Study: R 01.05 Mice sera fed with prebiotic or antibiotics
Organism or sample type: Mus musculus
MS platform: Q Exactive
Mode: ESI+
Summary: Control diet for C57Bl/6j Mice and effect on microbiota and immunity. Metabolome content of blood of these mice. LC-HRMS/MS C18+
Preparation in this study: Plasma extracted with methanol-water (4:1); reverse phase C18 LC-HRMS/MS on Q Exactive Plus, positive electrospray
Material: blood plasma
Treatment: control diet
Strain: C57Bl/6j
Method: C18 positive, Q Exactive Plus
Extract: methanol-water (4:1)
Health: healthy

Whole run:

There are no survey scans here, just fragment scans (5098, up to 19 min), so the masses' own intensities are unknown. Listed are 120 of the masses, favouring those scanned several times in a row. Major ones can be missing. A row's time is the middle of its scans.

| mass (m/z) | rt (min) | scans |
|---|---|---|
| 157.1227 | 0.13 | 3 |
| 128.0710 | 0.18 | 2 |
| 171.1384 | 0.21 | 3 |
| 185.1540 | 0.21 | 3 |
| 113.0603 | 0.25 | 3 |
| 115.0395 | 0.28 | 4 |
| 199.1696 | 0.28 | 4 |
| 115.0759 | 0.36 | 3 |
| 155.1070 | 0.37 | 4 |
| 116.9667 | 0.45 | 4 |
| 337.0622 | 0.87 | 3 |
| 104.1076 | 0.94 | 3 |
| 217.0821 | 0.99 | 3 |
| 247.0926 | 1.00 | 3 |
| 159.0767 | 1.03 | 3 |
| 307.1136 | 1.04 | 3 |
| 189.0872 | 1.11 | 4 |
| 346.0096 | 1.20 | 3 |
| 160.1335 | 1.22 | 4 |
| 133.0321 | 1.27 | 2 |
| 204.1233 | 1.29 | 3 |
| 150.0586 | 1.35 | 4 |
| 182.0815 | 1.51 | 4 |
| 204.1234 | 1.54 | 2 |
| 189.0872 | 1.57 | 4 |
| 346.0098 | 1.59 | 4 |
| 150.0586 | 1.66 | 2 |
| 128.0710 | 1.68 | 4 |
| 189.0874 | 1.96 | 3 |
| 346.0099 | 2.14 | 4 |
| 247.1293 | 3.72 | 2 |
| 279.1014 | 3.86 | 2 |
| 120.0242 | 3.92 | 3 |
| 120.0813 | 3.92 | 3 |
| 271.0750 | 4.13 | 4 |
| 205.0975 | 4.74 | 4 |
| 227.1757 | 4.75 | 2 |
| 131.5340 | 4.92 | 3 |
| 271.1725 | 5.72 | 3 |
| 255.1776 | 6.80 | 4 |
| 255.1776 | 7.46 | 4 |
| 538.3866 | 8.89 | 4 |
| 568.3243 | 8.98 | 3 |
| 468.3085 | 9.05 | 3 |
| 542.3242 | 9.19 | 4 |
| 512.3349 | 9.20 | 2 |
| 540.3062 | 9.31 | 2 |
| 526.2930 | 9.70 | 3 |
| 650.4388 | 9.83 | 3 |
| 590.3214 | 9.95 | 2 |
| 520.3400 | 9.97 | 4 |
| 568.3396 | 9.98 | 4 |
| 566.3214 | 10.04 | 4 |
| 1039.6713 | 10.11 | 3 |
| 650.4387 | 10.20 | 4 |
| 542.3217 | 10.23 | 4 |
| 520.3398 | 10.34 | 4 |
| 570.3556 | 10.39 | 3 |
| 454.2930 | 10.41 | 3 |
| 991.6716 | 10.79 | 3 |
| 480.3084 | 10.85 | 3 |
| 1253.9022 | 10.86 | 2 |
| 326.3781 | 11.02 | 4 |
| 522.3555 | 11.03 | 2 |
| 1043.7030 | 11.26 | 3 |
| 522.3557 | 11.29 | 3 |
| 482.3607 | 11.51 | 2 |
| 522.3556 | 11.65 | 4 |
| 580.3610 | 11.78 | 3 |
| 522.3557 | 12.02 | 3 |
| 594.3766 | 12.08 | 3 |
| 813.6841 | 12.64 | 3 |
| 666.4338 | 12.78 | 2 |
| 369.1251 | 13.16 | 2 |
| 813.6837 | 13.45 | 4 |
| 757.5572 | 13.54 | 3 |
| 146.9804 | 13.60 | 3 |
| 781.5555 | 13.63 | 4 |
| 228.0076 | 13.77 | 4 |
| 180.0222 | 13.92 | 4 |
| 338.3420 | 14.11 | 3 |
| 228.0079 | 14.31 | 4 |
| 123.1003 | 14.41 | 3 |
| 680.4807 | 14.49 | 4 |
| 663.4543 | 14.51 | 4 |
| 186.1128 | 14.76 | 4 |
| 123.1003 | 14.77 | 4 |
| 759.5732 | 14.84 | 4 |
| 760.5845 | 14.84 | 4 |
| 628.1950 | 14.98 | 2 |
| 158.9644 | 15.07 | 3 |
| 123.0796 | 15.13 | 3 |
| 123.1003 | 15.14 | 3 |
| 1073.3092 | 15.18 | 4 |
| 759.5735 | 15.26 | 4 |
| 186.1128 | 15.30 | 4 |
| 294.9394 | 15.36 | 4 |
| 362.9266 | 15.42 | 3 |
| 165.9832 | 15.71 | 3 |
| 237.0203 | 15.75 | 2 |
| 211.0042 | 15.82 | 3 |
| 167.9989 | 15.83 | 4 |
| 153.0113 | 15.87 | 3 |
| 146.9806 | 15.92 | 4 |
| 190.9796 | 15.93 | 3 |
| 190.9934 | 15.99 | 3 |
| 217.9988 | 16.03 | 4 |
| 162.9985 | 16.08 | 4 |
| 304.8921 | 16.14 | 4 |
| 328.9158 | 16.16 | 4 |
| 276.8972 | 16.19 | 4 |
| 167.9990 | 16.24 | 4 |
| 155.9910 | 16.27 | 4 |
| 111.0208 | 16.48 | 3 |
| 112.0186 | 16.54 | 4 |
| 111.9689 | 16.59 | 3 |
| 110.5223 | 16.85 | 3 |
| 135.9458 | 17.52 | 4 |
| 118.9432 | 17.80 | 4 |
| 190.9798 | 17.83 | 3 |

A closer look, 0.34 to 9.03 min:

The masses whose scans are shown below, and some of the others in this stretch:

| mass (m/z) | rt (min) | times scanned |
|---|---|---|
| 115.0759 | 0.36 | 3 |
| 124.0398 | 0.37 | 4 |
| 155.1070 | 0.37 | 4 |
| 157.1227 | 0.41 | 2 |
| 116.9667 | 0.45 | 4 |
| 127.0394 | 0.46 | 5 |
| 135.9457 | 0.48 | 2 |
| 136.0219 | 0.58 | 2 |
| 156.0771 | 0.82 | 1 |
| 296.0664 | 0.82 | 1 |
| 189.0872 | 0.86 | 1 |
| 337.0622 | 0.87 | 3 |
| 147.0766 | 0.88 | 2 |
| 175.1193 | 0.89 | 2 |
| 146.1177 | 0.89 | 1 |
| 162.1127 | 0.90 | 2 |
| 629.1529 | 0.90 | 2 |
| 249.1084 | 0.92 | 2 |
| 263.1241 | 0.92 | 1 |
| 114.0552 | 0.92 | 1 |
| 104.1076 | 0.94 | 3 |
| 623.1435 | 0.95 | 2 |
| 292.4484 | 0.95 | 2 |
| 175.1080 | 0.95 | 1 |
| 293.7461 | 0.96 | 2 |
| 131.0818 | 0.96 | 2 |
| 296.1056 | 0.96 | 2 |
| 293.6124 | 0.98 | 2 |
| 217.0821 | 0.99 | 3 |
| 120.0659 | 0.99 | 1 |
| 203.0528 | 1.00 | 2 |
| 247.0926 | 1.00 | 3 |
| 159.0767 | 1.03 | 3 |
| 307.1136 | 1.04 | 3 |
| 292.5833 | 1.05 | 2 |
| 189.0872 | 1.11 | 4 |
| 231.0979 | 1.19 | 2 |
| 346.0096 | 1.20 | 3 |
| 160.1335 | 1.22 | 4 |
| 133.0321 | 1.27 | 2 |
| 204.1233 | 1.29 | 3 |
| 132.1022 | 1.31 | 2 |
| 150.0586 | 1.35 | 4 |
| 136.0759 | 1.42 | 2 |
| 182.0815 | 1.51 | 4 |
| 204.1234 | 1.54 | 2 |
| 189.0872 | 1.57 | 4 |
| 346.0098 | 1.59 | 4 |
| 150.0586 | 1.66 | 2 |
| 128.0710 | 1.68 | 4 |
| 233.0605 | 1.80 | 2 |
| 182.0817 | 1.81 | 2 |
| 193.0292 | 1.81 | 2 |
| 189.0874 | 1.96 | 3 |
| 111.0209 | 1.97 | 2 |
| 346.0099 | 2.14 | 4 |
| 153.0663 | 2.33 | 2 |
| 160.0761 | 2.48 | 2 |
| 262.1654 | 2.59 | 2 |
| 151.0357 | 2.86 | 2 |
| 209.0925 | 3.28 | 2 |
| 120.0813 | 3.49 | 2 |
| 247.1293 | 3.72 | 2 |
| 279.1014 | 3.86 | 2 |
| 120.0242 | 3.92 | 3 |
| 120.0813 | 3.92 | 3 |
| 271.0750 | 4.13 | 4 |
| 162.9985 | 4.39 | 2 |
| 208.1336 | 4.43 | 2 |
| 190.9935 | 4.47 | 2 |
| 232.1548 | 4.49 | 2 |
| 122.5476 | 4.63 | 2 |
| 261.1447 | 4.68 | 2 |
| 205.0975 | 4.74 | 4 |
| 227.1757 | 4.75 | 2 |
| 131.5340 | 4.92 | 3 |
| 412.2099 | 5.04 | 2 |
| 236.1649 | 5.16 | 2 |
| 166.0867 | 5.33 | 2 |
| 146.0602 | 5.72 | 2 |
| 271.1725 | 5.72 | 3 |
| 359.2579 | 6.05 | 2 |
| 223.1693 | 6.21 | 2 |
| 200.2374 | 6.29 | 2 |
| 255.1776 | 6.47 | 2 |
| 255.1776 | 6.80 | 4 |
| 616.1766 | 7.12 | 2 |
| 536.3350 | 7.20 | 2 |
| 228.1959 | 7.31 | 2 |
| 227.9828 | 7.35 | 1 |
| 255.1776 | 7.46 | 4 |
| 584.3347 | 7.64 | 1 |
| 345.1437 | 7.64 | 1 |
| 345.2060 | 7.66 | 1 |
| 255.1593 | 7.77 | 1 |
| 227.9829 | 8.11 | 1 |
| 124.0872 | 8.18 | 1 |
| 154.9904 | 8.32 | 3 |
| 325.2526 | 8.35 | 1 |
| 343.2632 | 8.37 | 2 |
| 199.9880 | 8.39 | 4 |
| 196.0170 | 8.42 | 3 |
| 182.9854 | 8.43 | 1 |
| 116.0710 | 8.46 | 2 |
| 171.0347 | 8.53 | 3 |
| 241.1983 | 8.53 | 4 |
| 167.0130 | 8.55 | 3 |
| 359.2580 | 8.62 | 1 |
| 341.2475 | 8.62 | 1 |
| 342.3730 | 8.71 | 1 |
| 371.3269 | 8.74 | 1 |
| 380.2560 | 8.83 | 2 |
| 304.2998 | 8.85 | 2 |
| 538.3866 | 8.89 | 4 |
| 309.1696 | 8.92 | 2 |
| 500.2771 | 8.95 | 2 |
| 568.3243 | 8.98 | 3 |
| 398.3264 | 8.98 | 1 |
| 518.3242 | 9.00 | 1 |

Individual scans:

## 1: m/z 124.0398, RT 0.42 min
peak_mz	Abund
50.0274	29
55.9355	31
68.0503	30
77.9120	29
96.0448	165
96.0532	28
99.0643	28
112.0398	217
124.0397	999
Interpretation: The ion is C6H6NO2+. Estimated probability 0.98.
Annotated peaks: m/z 68.0503 C4H6N+ loss of C2O2; m/z 96.0448 C5H6NO+ loss of CO; m/z 124.0397 precursor
Candidates for C6H5NO2 [M+H]+, with the chance of each: 5-hydroxypyridine-2-carbaldehyde, O=Cc1ccc(O)cn1 6%; 3-hydroxypyridine-2-carbaldehyde, O=Cc1ncccc1O 4%; 4-oxo-1H-pyridine-2-carbaldehyde, O=Cc1cc(=O)cc[nH]1 4%; [1,3]dioxolo[4,5-b]pyridine, c1cnc2c(c1)OCO2 4%; something else 82%

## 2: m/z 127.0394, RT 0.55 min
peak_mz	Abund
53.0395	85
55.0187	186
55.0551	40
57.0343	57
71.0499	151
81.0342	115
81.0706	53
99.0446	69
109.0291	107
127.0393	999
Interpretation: The ion is C6H7O3+. Estimated probability 1.00. Likely class: Pyrans.
Annotated peaks: m/z 53.0395 C4H5+ loss of C2H2O3; m/z 55.0187 C3H3O+ loss of C3H4O2; m/z 55.0551 C4H7+ loss of C2O3; m/z 57.0343 C3H5O+ loss of C3H2O2; m/z 71.0499 C4H7O+ loss of C2O2; m/z 81.0342 C5H5O+ loss of CH2O2; m/z 99.0446 C5H7O2+ loss of CO; m/z 109.0291 C6H5O2+ loss of H2O; m/z 127.0393 precursor

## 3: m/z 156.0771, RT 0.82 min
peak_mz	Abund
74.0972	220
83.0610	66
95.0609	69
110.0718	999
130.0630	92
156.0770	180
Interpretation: [M+H]+ of histidine (C6H9N3O2); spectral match. NC(Cc1cnc[nH]1)C(=O)O. Class: Carboxylic acids and derivatives.
Annotated peaks: m/z 83.0610 C4H7N2+ loss of C2H3NO2; m/z 95.0609 C5H7N2+ loss of CH3NO2; m/z 110.0718 C5H8N3+ histidine immonium; m/z 156.0770 precursor

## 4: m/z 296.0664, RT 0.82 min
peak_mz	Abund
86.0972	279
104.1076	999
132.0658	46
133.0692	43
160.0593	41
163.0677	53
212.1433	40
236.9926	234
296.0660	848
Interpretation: Glycero-3-phosphocholine, C[N+](C)(C)CCOP(=O)([O-])OCC(O)CO; C8H20NO6P, [M+K]+. No standard was run. Estimated probability 0.94. Likely class: Glycerophospholipids.
Annotated peaks: m/z 86.0972 C5H12N+; m/z 104.1076 C5H14NO+ choline; m/z 132.0658 C5H10NO3+; m/z 236.9926 C5H11KO6P+ loss of C3H9N; m/z 296.0660 precursor
Candidates for C8H20NO6P [M+K]+, with the chance of each: Glycero-3-phosphocholine, C[N+](C)(C)CCOP(=O)([O-])OCC(O)CO 94%; something else 6%

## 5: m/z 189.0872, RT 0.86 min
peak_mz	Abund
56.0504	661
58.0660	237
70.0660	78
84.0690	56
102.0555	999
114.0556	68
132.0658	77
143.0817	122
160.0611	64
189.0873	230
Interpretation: The ion is C7H13N2O4+. Estimated probability 1.00. Likely class: Carboxylic acids and derivatives.
Annotated peaks: m/z 56.0504 C3H6N+ loss of C4H7NO4; m/z 58.0660 C3H8N+ loss of C4H5NO4; m/z 70.0660 C4H8N+ loss of C3H5NO4; m/z 102.0555 C4H8NO2+ loss of C3H5NO2; m/z 114.0556 C5H8NO2+ loss of C2H5NO2; m/z 132.0658 C5H10NO3+ loss of C2H3NO; m/z 143.0817 C6H11N2O2+ loss of CH2O2; m/z 160.0611 C6H10NO4+ loss of CH3N; m/z 189.0873 precursor

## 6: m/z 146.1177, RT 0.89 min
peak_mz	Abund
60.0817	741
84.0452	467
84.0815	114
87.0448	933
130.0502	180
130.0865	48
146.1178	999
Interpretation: The ion is C7H16NO2+. Estimated probability 1.00.
Annotated peaks: m/z 60.0817 C3H10N+ loss of C4H6O2; m/z 84.0452 C4H6NO+; m/z 84.0815 C5H10N+ loss of C2H6O2; m/z 87.0448 C4H7O2+ loss of C3H9N; m/z 130.0865 C6H12NO2+ loss of CH4; m/z 146.1178 precursor

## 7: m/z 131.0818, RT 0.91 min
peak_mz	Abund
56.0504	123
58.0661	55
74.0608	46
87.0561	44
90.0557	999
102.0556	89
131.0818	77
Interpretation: The ion is C5H11N2O2+. Estimated probability 1.00. Likely class: Carboxylic acids and derivatives.
Annotated peaks: m/z 56.0504 C3H6N+ loss of C2H5NO2; m/z 58.0661 C3H8N+ loss of C2H3NO2; m/z 74.0608 C3H8NO+ loss of C2H3NO; m/z 87.0561 C3H7N2O+ loss of C2H4O; m/z 90.0557 C3H8NO2+ loss of C2H3N; m/z 102.0556 C4H8NO2+ loss of CH3N; m/z 131.0818 precursor

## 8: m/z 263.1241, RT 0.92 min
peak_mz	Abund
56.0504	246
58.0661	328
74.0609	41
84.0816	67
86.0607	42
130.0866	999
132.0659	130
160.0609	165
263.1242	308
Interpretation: Likely formula C10H18N2O6 ([M+H]+, ion C10H19N2O6+). Estimated probability 1.00. Likely class: Carboxylic acids and derivatives.
Annotated peaks: m/z 56.0504 C3H6N+; m/z 58.0661 C3H8N+; m/z 74.0609 C3H8NO+ loss of C7H11NO5; m/z 84.0816 C5H10N+ loss of C5H9NO6; m/z 86.0607 C4H8NO+ loss of C6H11NO5; m/z 130.0866 C6H12NO2+ loss of C4H7NO4; m/z 132.0659 C5H10NO3+ loss of C5H9NO3; m/z 160.0609 C6H10NO4+ loss of C4H9NO2; m/z 263.1242 precursor
Candidates for C10H18N2O6 [M+H]+, with the chance of each: 2-[2-[bis(carboxymethyl)amino]ethyl-ethylamino]acetic acid, CCN(CCN(CC(=O)O)CC(=O)O)CC(=O)O (in silico) 21%; something else 79%

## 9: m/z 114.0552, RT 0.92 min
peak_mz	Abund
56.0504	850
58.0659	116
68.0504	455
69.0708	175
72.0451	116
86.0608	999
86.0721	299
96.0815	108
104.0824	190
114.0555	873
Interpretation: The ion is C5H8NO2+. Estimated probability 1.00.
Annotated peaks: m/z 56.0504 C3H6N+ loss of C2H2O2; m/z 58.0659 C3H8N+ loss of C2O2; m/z 68.0504 C4H6N+ loss of CH2O2; m/z 72.0451 C3H6NO+ loss of C2H2O; m/z 86.0608 C4H8NO+ loss of CO; m/z 114.0555 precursor

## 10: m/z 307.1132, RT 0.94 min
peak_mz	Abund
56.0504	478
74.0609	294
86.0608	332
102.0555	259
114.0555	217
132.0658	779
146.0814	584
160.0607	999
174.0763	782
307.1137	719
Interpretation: Likely formula C11H18N2O8 ([M+H]+, ion C11H19N2O8+). Estimated probability 0.98. Likely class: Carboxylic acids and derivatives.
Annotated peaks: m/z 56.0504 C3H6N+; m/z 74.0609 C3H8NO+; m/z 86.0608 C4H8NO+; m/z 102.0555 C4H8NO2+; m/z 114.0555 C5H8NO2+ loss of C6H11NO6; m/z 132.0658 C5H10NO3+ loss of C6H9NO5; m/z 146.0814 C6H12NO3+ loss of C5H7NO5; m/z 160.0607 C6H10NO4+ loss of C5H9NO4; m/z 174.0763 C7H12NO4+ loss of C4H7NO4; m/z 307.1137 precursor
Candidates for C11H18N2O8 [M+H]+, with the chance of each: CC(C(=O)O)N(CCN(CC(=O)O)CC(=O)O)CC(=O)O 14%; COC(=O)CN(CCN(CC(=O)O)CC(=O)O)CC(=O)O (in silico) 4%; CC(CN(CC(=O)O)CC(=O)O)N(CC(=O)O)CC(=O)O 3%; something else 79%

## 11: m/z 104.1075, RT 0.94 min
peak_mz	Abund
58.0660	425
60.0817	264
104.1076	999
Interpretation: Choline, C[N+](C)(C)CCO; C5H14NO, [M]+. No standard was run. Estimated probability 0.92. Likely class: Organonitrogen compounds.
Annotated peaks: m/z 58.0660 C3H8N+ dimethyliminium; m/z 60.0817 C3H10N+ protonated trimethylamine; m/z 104.1076 precursor
Candidates for C5H14NO [M]+, with the chance of each: Choline, C[N+](C)(C)CCO 92%; something else 8%

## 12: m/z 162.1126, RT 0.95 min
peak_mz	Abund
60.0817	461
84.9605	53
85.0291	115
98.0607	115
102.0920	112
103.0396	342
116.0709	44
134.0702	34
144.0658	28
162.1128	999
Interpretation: The ion is C7H16NO3+. Estimated probability 1.00.
Annotated peaks: m/z 60.0817 C3H10N+ loss of C4H6O3; m/z 85.0291 C4H5O2+; m/z 98.0607 C5H8NO+; m/z 102.0920 C5H12NO+ loss of C2H4O2; m/z 103.0396 C4H7O3+ loss of C3H9N; m/z 116.0709 C5H10NO2+ loss of C2H6O; m/z 162.1128 precursor

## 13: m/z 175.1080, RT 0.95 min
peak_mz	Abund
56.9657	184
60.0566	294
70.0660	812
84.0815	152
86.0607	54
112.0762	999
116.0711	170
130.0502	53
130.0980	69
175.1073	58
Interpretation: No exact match. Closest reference: Citrulline, NC(=O)NCCCC(N)C(=O)O ([M+H]+ 176.1030), shifted by -0.9952 (+CH -N). Ion C7H15N2O3+, neutral C7H14N2O3. The link is tentative.
Annotated peaks: m/z 70.0660 C4H8N+ loss of C3H7NO3; m/z 86.0607 C4H8NO+ loss of C3H7NO2; m/z 112.0762 C6H10NO+ loss of CH5NO2; m/z 116.0711 C5H10NO2+ loss of C2H5NO; m/z 175.1073 precursor

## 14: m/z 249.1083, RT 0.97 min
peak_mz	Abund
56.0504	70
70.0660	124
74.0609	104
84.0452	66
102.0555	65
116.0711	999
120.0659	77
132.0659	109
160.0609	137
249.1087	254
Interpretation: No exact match. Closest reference: H-thr-pro-oh, CC(O)C(N)C(=O)N1CCCC1C(=O)O ([M+H]+ 217.1183), shifted by +31.9898 (+O2). Formula C9H16N2O6, [M+H]+. Treat the relationship as a lead only.
Annotated peaks: m/z 56.0504 C3H6N+ loss of C6H11NO6; m/z 70.0660 C4H8N+ loss of C5H9NO6; m/z 74.0609 C3H8NO+ loss of C6H9NO5; m/z 84.0452 C4H6NO+ loss of C5H11NO5; m/z 102.0555 C4H8NO2+ loss of C5H9NO4; m/z 116.0711 C5H10NO2+ loss of C4H7NO4; m/z 132.0659 C5H10NO3+ loss of C4H7NO3; m/z 160.0609 C6H10NO4+ loss of C3H7NO2; m/z 249.1087 precursor

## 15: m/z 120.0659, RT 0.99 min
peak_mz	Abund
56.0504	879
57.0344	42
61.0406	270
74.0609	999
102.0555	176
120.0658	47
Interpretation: Likely formula C4H9NO3 ([M+H]+, ion C4H10NO3+). Estimated probability 0.99. Likely class: Carboxylic acids and derivatives.
Annotated peaks: m/z 56.0504 C3H6N+ loss of CH2O2 + H2O; m/z 57.0344 C3H5O+ loss of CH5NO2; m/z 74.0609 C3H8NO+ loss of CH2O2; m/z 102.0555 C4H8NO2+ loss of H2O; m/z 120.0658 precursor
Candidates for C4H9NO3 [M+H]+, with the chance of each: threonine, CC(O)C(N)C(=O)O 16%; something else 84%

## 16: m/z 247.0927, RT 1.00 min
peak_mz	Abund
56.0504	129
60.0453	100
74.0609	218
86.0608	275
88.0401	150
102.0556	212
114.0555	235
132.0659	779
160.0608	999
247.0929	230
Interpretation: The ion is C9H15N2O6+. Estimated probability 1.00. Likely class: Carboxylic acids and derivatives.
Annotated peaks: m/z 56.0504 C3H6N+ loss of C6H9NO6; m/z 60.0453 C2H6NO+ loss of C7H9NO5; m/z 74.0609 C3H8NO+ loss of C6H7NO5; m/z 86.0608 C4H8NO+ loss of C5H7NO5; m/z 88.0401 C3H6NO2+ loss of C6H9NO4; m/z 102.0556 C4H8NO2+ loss of C5H7NO4; m/z 114.0555 C5H8NO2+ loss of C4H7NO4; m/z 132.0659 C5H10NO3+ loss of C4H5NO3; m/z 160.0608 C6H10NO4+ loss of C3H5NO2; m/z 247.0929 precursor
Candidates, with the chance of each: O=C(O)CN(CO)CCN(CC(=O)O)CC(=O)O as [M+H-H2O]+ 17%; C=[N+](CCN(CC(=O)O)CC(=O)O)CC(=O)O as [M]+ 6%; something else 77%

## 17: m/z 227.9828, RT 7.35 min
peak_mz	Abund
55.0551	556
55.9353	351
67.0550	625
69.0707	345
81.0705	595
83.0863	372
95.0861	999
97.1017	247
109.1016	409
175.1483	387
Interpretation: Reads as inorganic or metal-containing ion. A better scan would help confirm this. Estimated probability 0.78.

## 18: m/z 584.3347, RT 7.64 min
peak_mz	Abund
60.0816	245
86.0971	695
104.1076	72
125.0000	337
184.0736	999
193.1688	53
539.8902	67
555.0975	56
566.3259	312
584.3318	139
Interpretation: A weak lead: LPC 22:6;O, C30H50NO8P, [M+H]+. Estimated probability 0.57.
Annotated peaks: m/z 60.0816 C3H10N+; m/z 86.0971 C5H12N+; m/z 104.1076 C5H14NO+; m/z 125.0000 C2H6O4P+; m/z 184.0736 C5H15NO4P+; m/z 566.3259 C30H49NO7P+ loss of H2O; m/z 584.3318 precursor

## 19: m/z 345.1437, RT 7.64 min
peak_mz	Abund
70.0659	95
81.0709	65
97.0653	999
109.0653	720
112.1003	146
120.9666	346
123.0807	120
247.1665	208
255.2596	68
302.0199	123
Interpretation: Not annotated.

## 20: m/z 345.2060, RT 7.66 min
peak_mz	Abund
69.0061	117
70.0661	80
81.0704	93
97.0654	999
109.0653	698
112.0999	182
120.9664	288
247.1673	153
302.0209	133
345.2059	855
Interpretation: Likely formula C21H28O4 ([M+H]+, ion C21H29O4+). Estimated probability 0.90.
Annotated peaks: m/z 81.0704 C6H9+; m/z 97.0654 C6H9O+; m/z 109.0653 C7H9O+; m/z 345.2059 precursor
Candidates for C21H28O4 [M+H]+, with the chance of each: CC12CCC(=O)C=C1CCC1C2CCC2(C=O)C(C(=O)CO)CCC12 10%; CC(=O)OC1C(=O)CC2C3CCC4=CC(=O)CCC4(C)C3CCC12C 8%; CC12CCC(=O)C=C1CCC1C2CCC2(C)C(C(=O)C(=O)O)CCC12 8%; CC12CCC(=O)C=C1CCC1C2CCC2(C)C1CC1OC12C(=O)CO 7%; CC12CCC(=O)C=C1CCC1C2CCC2(C)C1CC1OCC(=O)C12O 5%; something else 62%

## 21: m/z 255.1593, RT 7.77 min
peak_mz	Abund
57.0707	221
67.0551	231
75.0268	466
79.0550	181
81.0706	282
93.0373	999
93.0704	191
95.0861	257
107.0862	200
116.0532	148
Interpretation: Ion formula probably C14H23O4+.

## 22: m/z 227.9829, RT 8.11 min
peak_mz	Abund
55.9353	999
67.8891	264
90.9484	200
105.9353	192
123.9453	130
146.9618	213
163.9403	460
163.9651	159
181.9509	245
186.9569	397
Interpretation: Reads as inorganic or metal-containing ion. Estimated probability 0.80.

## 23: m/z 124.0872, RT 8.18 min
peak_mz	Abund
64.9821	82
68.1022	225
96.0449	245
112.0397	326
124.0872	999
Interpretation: Ion formula probably C6H10N3+.

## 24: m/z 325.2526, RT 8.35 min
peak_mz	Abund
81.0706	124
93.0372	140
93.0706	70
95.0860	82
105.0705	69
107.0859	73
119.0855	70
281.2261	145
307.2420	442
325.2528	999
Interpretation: Ion formula probably C23H33O+. Estimated probability 0.54.
Annotated peaks: m/z 81.0706 C6H9+; m/z 93.0706 C7H9+; m/z 95.0860 C7H11+; m/z 105.0705 C8H9+; m/z 107.0859 C8H11+; m/z 119.0855 C9H11+; m/z 325.2528 precursor

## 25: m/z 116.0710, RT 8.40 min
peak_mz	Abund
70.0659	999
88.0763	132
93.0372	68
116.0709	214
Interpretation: Tentatively Proline, O=C(O)C1CCCN1 (C5H9NO2, [M+H]+). Estimated probability 0.64.
Annotated peaks: m/z 70.0659 C4H8N+ loss of CH2O2; m/z 88.0763 C4H10NO+ loss of CO; m/z 116.0709 precursor
Candidates for C5H9NO2 [M+H]+, with the chance of each: Proline, O=C(O)C1CCCN1 64%; something else 36%

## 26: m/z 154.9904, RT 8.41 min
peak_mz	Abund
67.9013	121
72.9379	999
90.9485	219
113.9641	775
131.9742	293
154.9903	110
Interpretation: Reads as inorganic or metal-containing ion. Estimated probability 0.80.

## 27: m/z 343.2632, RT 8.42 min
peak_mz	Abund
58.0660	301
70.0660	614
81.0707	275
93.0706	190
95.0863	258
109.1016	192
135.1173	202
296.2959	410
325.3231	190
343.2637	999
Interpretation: No annotation.

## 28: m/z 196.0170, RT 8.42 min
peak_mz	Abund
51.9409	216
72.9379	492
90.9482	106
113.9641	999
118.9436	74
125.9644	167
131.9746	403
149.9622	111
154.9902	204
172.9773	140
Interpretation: Reads as inorganic or metal-containing ion. Estimated probability 0.80.

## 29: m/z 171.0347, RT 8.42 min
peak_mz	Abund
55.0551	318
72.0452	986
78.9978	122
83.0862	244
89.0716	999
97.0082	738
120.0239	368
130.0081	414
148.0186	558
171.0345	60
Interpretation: Unknown.

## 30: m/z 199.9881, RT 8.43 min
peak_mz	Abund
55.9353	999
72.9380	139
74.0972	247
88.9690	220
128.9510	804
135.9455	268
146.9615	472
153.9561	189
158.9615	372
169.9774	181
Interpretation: Reads as inorganic or metal-containing ion. Estimated probability 0.80.

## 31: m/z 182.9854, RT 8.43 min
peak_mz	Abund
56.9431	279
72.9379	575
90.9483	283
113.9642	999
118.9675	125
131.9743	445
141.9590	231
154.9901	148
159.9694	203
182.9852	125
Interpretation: Reads as inorganic or metal-containing ion. A better scan would help confirm this. Estimated probability 0.78.

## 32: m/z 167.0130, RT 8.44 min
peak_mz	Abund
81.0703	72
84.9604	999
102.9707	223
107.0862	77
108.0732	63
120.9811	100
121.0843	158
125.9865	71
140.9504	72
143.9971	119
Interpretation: Reads as inorganic or metal-containing ion. Estimated probability 0.80.

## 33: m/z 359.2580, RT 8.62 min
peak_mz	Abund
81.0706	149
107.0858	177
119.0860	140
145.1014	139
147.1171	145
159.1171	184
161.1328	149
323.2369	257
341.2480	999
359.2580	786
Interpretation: [M+H-2H2O]+ of C23H38O5; probably Norcholic acid, CC(CC(=O)O)C1CCC2C3C(O)CC4CC(O)CCC4(C)C3CC(O)C12C or a near isomer. Estimated probability 0.86. Likely class: Steroids and steroid derivatives.
Annotated peaks: m/z 81.0706 C6H9+; m/z 107.0858 C8H11+; m/z 119.0860 C9H11+; m/z 145.1014 C11H13+; m/z 147.1171 C11H15+; m/z 159.1171 C12H15+; m/z 161.1328 C12H17+ loss of C11H18O3; m/z 341.2480 C23H33O2+ loss of H2O; m/z 359.2580 precursor
Candidates for C23H38O5 [M+H-2H2O]+, with the chance of each: Norcholic acid, CC(CC(=O)O)C1CCC2C3C(O)CC4CC(O)CCC4(C)C3CC(O)C12C 37%; Noravicholic acid, CC(CC(=O)O)C1C(O)CC2C3C(O)CC4CC(O)CCC4(C)C3CCC21C 5%; something else 58%

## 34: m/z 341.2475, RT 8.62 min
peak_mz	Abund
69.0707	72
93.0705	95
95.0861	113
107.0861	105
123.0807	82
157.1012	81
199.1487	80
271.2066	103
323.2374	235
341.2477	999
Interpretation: The ion is C23H33O2+. Estimated probability 0.97.
Annotated peaks: m/z 69.0707 C5H9+; m/z 93.0705 C7H9+; m/z 95.0861 C7H11+; m/z 107.0861 C8H11+; m/z 123.0807 C8H11O+; m/z 157.1012 C12H13+ loss of C11H20O2; m/z 199.1487 C15H19+ loss of C8H14O2; m/z 271.2066 C19H27O+ loss of C4H6O; m/z 323.2374 C23H31O+ loss of H2O; m/z 341.2477 precursor

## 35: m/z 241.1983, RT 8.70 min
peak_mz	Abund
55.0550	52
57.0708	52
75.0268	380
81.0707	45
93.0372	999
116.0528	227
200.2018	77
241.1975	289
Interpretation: Unassigned.

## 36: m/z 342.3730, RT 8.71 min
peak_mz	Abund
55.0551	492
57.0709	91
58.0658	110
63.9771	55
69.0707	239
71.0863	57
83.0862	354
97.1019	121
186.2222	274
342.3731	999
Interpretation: The ion is C22H48NO+. Estimated probability 0.99.
Annotated peaks: m/z 55.0551 C4H7+; m/z 57.0709 C4H9+; m/z 58.0658 C3H8N+; m/z 69.0707 C5H9+; m/z 71.0863 C5H11+; m/z 83.0862 C6H11+; m/z 97.1019 C7H13+; m/z 186.2222 C12H28N+ loss of C10H20O; m/z 342.3731 precursor

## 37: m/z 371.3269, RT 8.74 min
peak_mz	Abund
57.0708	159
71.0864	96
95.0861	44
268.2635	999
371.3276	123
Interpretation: [M]+ of Myristamidopropyl betaine (C21H43N2O3); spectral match. CCCCCCCCCCCCCC(=O)NCCC[N+](C)(C)CC(=O)O Branching and double-bond position are not determined by this spectrum.
Annotated peaks: m/z 57.0708 C4H9+; m/z 71.0864 C5H11+; m/z 95.0861 C7H11+; m/z 371.3276 precursor

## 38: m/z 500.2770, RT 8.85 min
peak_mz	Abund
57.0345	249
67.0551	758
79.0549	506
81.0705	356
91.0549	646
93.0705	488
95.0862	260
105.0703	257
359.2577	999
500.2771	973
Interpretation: LPE 20:5, C25H42NO7P, [M+H]+; lysophosphatidylethanolamine by its class-specific fragments. Double-bond position and branching are not determined.
Annotated peaks: m/z 57.0345 C3H5O+; m/z 67.0551 C5H7+; m/z 79.0549 C6H7+; m/z 81.0705 C6H9+; m/z 91.0549 C7H7+; m/z 93.0705 C7H9+; m/z 95.0862 C7H11+; m/z 105.0703 C8H9+; m/z 500.2771 precursor

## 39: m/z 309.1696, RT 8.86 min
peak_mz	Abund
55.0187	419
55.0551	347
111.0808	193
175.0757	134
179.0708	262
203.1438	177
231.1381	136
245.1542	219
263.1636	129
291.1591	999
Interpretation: The ion is C17H25O5+. Estimated probability 0.98.
Annotated peaks: m/z 55.0187 C3H3O+; m/z 55.0551 C4H7+; m/z 111.0808 C7H11O+ loss of C10H14O4; m/z 175.0757 C11H11O2+ loss of C6H14O3; m/z 179.0708 C10H11O3+ loss of C7H14O2; m/z 203.1438 C14H19O+ loss of C3H6O4; m/z 231.1381 C15H19O2+ loss of C2H6O3; m/z 245.1542 C16H21O2+ loss of CH2O2 + H2O; m/z 291.1591 C17H23O4+ loss of H2O

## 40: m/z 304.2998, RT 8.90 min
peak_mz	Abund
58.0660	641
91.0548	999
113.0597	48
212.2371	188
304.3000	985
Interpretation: Benzododecinium, CCCCCCCCCCCC[N+](C)(C)Cc1ccccc1 or a close isomer (C21H38N, [M]+). Estimated probability 0.96. Likely class: Benzene and substituted derivatives.
Annotated peaks: m/z 58.0660 C3H8N+; m/z 91.0548 C7H7+; m/z 304.3000 precursor

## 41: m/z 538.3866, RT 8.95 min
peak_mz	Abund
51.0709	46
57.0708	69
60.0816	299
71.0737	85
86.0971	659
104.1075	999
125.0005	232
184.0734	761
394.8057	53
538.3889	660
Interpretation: lysophosphatidylcholine; LPC 19:0; C27H56NO7P; [M+H]+.
Annotated peaks: m/z 57.0708 C4H9+; m/z 60.0816 C3H10N+; m/z 86.0971 C5H12N+; m/z 104.1075 C5H14NO+; m/z 125.0005 C2H6O4P+; m/z 184.0734 C5H15NO4P+; m/z 538.3889 precursor

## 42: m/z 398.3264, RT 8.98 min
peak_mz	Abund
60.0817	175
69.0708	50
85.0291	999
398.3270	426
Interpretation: The ion is C23H44NO4+. Estimated probability 1.00. Likely class: Fatty Acyls.
Annotated peaks: m/z 60.0817 C3H10N+; m/z 69.0708 C5H9+; m/z 85.0291 C4H5O2+; m/z 398.3270 precursor

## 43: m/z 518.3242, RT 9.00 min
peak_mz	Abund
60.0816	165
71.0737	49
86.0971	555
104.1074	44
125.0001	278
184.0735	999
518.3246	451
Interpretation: lysophosphatidylcholine; LPC 18:3; C26H48NO7P; [M+H]+.
Annotated peaks: m/z 60.0816 C3H10N+; m/z 86.0971 C5H12N+; m/z 104.1074 C5H14NO+; m/z 125.0001 C2H6O4P+; m/z 184.0735 C5H15NO4P+; m/z 518.3246 precursor

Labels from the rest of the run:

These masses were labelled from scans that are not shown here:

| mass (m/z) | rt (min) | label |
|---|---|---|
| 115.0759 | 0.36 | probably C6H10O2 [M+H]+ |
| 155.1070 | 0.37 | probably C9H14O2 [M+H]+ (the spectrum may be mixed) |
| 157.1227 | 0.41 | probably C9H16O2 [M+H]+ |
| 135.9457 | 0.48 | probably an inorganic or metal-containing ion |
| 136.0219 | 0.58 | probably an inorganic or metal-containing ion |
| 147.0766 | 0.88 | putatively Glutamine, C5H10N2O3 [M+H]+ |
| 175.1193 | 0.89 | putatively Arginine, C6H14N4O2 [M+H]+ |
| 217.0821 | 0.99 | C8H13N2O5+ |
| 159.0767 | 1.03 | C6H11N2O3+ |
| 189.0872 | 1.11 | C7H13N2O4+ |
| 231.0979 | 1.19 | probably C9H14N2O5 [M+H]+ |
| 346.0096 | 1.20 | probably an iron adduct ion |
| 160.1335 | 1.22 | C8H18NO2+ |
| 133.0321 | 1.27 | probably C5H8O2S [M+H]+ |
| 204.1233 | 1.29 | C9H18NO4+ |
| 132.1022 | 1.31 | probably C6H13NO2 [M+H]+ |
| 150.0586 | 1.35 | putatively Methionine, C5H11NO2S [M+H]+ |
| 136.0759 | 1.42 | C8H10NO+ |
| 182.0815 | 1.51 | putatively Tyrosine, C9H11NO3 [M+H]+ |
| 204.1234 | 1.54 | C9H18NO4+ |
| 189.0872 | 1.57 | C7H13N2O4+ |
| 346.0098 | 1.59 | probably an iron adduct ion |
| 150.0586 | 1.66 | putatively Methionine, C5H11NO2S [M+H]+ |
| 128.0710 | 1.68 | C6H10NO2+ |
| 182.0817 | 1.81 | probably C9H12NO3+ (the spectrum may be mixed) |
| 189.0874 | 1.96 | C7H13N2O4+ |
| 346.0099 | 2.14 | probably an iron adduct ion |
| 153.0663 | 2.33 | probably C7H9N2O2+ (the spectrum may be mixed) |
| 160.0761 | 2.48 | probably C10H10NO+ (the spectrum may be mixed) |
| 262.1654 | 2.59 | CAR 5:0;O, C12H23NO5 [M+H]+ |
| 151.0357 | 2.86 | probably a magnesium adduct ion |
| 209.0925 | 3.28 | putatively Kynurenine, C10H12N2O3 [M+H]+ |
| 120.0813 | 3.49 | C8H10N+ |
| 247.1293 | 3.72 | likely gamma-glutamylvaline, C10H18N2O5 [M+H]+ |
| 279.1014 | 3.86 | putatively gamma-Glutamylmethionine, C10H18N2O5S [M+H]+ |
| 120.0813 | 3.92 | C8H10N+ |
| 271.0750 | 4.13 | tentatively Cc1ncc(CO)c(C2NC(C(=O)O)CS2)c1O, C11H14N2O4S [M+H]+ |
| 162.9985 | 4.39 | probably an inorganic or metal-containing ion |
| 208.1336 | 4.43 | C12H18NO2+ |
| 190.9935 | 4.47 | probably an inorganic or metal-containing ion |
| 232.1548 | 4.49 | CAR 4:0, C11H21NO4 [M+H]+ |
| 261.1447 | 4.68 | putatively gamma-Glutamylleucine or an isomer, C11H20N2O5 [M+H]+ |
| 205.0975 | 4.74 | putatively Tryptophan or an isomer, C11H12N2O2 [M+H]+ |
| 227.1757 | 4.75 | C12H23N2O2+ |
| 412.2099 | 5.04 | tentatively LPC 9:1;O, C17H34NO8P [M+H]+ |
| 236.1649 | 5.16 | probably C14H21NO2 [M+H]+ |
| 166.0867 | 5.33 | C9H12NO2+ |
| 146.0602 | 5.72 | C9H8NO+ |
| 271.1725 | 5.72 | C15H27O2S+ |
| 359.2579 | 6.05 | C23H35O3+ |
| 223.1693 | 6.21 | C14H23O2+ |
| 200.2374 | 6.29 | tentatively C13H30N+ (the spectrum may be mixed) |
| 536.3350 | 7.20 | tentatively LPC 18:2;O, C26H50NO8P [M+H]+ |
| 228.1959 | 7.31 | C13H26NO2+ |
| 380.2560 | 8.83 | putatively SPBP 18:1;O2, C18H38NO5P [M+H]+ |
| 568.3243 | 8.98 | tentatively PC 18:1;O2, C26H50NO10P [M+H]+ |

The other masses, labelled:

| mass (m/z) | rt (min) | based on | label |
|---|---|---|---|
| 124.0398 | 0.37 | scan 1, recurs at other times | C6H6NO2+ (perhaps background, or a peak's tail) |
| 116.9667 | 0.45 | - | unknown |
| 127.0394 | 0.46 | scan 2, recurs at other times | C6H7O3+ (perhaps background, or a peak's tail) |
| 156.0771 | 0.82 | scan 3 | putatively histidine, C6H9N3O2 [M+H]+ |
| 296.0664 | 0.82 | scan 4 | Glycero-3-phosphocholine, C8H20NO6P [M+K]+ |
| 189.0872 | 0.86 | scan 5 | C7H13N2O4+ |
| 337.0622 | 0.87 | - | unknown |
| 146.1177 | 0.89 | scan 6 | C7H16NO2+ |
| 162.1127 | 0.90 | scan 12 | C7H16NO3+ |
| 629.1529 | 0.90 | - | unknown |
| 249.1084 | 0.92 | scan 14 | probably C9H16N2O6 [M+H]+ |
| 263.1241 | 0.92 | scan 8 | probably C10H18N2O6 [M+H]+ |
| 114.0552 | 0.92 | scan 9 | C5H8NO2+ |
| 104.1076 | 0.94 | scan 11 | Choline, C5H14NO [M]+ |
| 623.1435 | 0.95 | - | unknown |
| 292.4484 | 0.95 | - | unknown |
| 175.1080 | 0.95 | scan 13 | probably C7H14N2O3 [M+H]+ |
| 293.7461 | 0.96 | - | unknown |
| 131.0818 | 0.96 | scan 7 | C5H11N2O2+ |
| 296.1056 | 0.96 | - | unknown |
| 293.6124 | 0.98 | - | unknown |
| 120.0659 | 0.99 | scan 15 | probably C4H9NO3 [M+H]+ |
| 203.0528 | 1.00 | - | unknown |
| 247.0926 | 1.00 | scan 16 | C9H15N2O6+ |
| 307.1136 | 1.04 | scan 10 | probably C11H18N2O8 [M+H]+ |
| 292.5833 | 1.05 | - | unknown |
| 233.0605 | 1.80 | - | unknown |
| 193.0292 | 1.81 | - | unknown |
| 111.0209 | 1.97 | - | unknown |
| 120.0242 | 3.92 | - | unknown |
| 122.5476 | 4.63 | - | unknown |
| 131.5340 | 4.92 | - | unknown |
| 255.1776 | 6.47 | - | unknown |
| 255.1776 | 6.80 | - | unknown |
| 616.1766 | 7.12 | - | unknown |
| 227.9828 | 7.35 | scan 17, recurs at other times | probably an inorganic or metal-containing ion (perhaps background, or a peak's tail) |
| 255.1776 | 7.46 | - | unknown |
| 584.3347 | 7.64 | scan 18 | tentatively LPC 22:6;O, C30H50NO8P [M+H]+ |
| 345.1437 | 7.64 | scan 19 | unknown |
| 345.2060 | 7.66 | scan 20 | probably C21H28O4 [M+H]+ |
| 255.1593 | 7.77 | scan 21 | tentatively C14H23O4+ |
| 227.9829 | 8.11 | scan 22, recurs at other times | probably an inorganic or metal-containing ion (perhaps background, or a peak's tail) |
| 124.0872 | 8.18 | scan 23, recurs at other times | tentatively C6H10N3+ (perhaps background, or a peak's tail) |
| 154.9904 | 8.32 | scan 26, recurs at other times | probably an inorganic or metal-containing ion (perhaps background, or a peak's tail) |
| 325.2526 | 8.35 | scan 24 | tentatively C23H33O+ |
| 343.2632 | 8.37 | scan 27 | unknown |
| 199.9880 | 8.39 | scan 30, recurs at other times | probably an inorganic or metal-containing ion (perhaps background, or a peak's tail) |
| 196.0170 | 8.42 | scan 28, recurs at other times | probably an inorganic or metal-containing ion (perhaps background, or a peak's tail) |
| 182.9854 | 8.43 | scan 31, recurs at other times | probably an inorganic or metal-containing ion (perhaps background, or a peak's tail) |
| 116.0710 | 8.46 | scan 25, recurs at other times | tentatively Proline, C5H9NO2 [M+H]+ (perhaps background, or a peak's tail) |
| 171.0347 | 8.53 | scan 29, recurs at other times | unknown (perhaps background, or a peak's tail) |
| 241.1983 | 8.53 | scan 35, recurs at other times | unknown (perhaps background, or a peak's tail) |
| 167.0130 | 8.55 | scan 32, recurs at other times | probably an inorganic or metal-containing ion (perhaps background, or a peak's tail) |
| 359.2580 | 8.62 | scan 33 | likely Norcholic acid or an isomer, C23H38O5 [M+H-2H2O]+ |
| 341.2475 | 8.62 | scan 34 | C23H33O2+ |
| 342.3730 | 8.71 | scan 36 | C22H48NO+ |
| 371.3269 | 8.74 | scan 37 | putatively Myristamidopropyl betaine or an isomer, C21H43N2O3 [M]+, usually a lab contaminant |
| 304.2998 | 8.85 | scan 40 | Benzododecinium or an isomer, C21H38N [M]+, usually a lab contaminant |
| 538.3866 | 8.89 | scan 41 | LPC 19:0, C27H56NO7P [M+H]+ |
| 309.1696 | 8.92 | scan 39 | C17H25O5+ |
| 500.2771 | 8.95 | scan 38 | LPE 20:5, C25H42NO7P [M+H]+ |
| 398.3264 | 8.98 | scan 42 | C23H44NO4+ |
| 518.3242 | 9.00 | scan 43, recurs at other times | LPC 18:3, C26H48NO7P [M+H]+ (perhaps background, or a peak's tail) |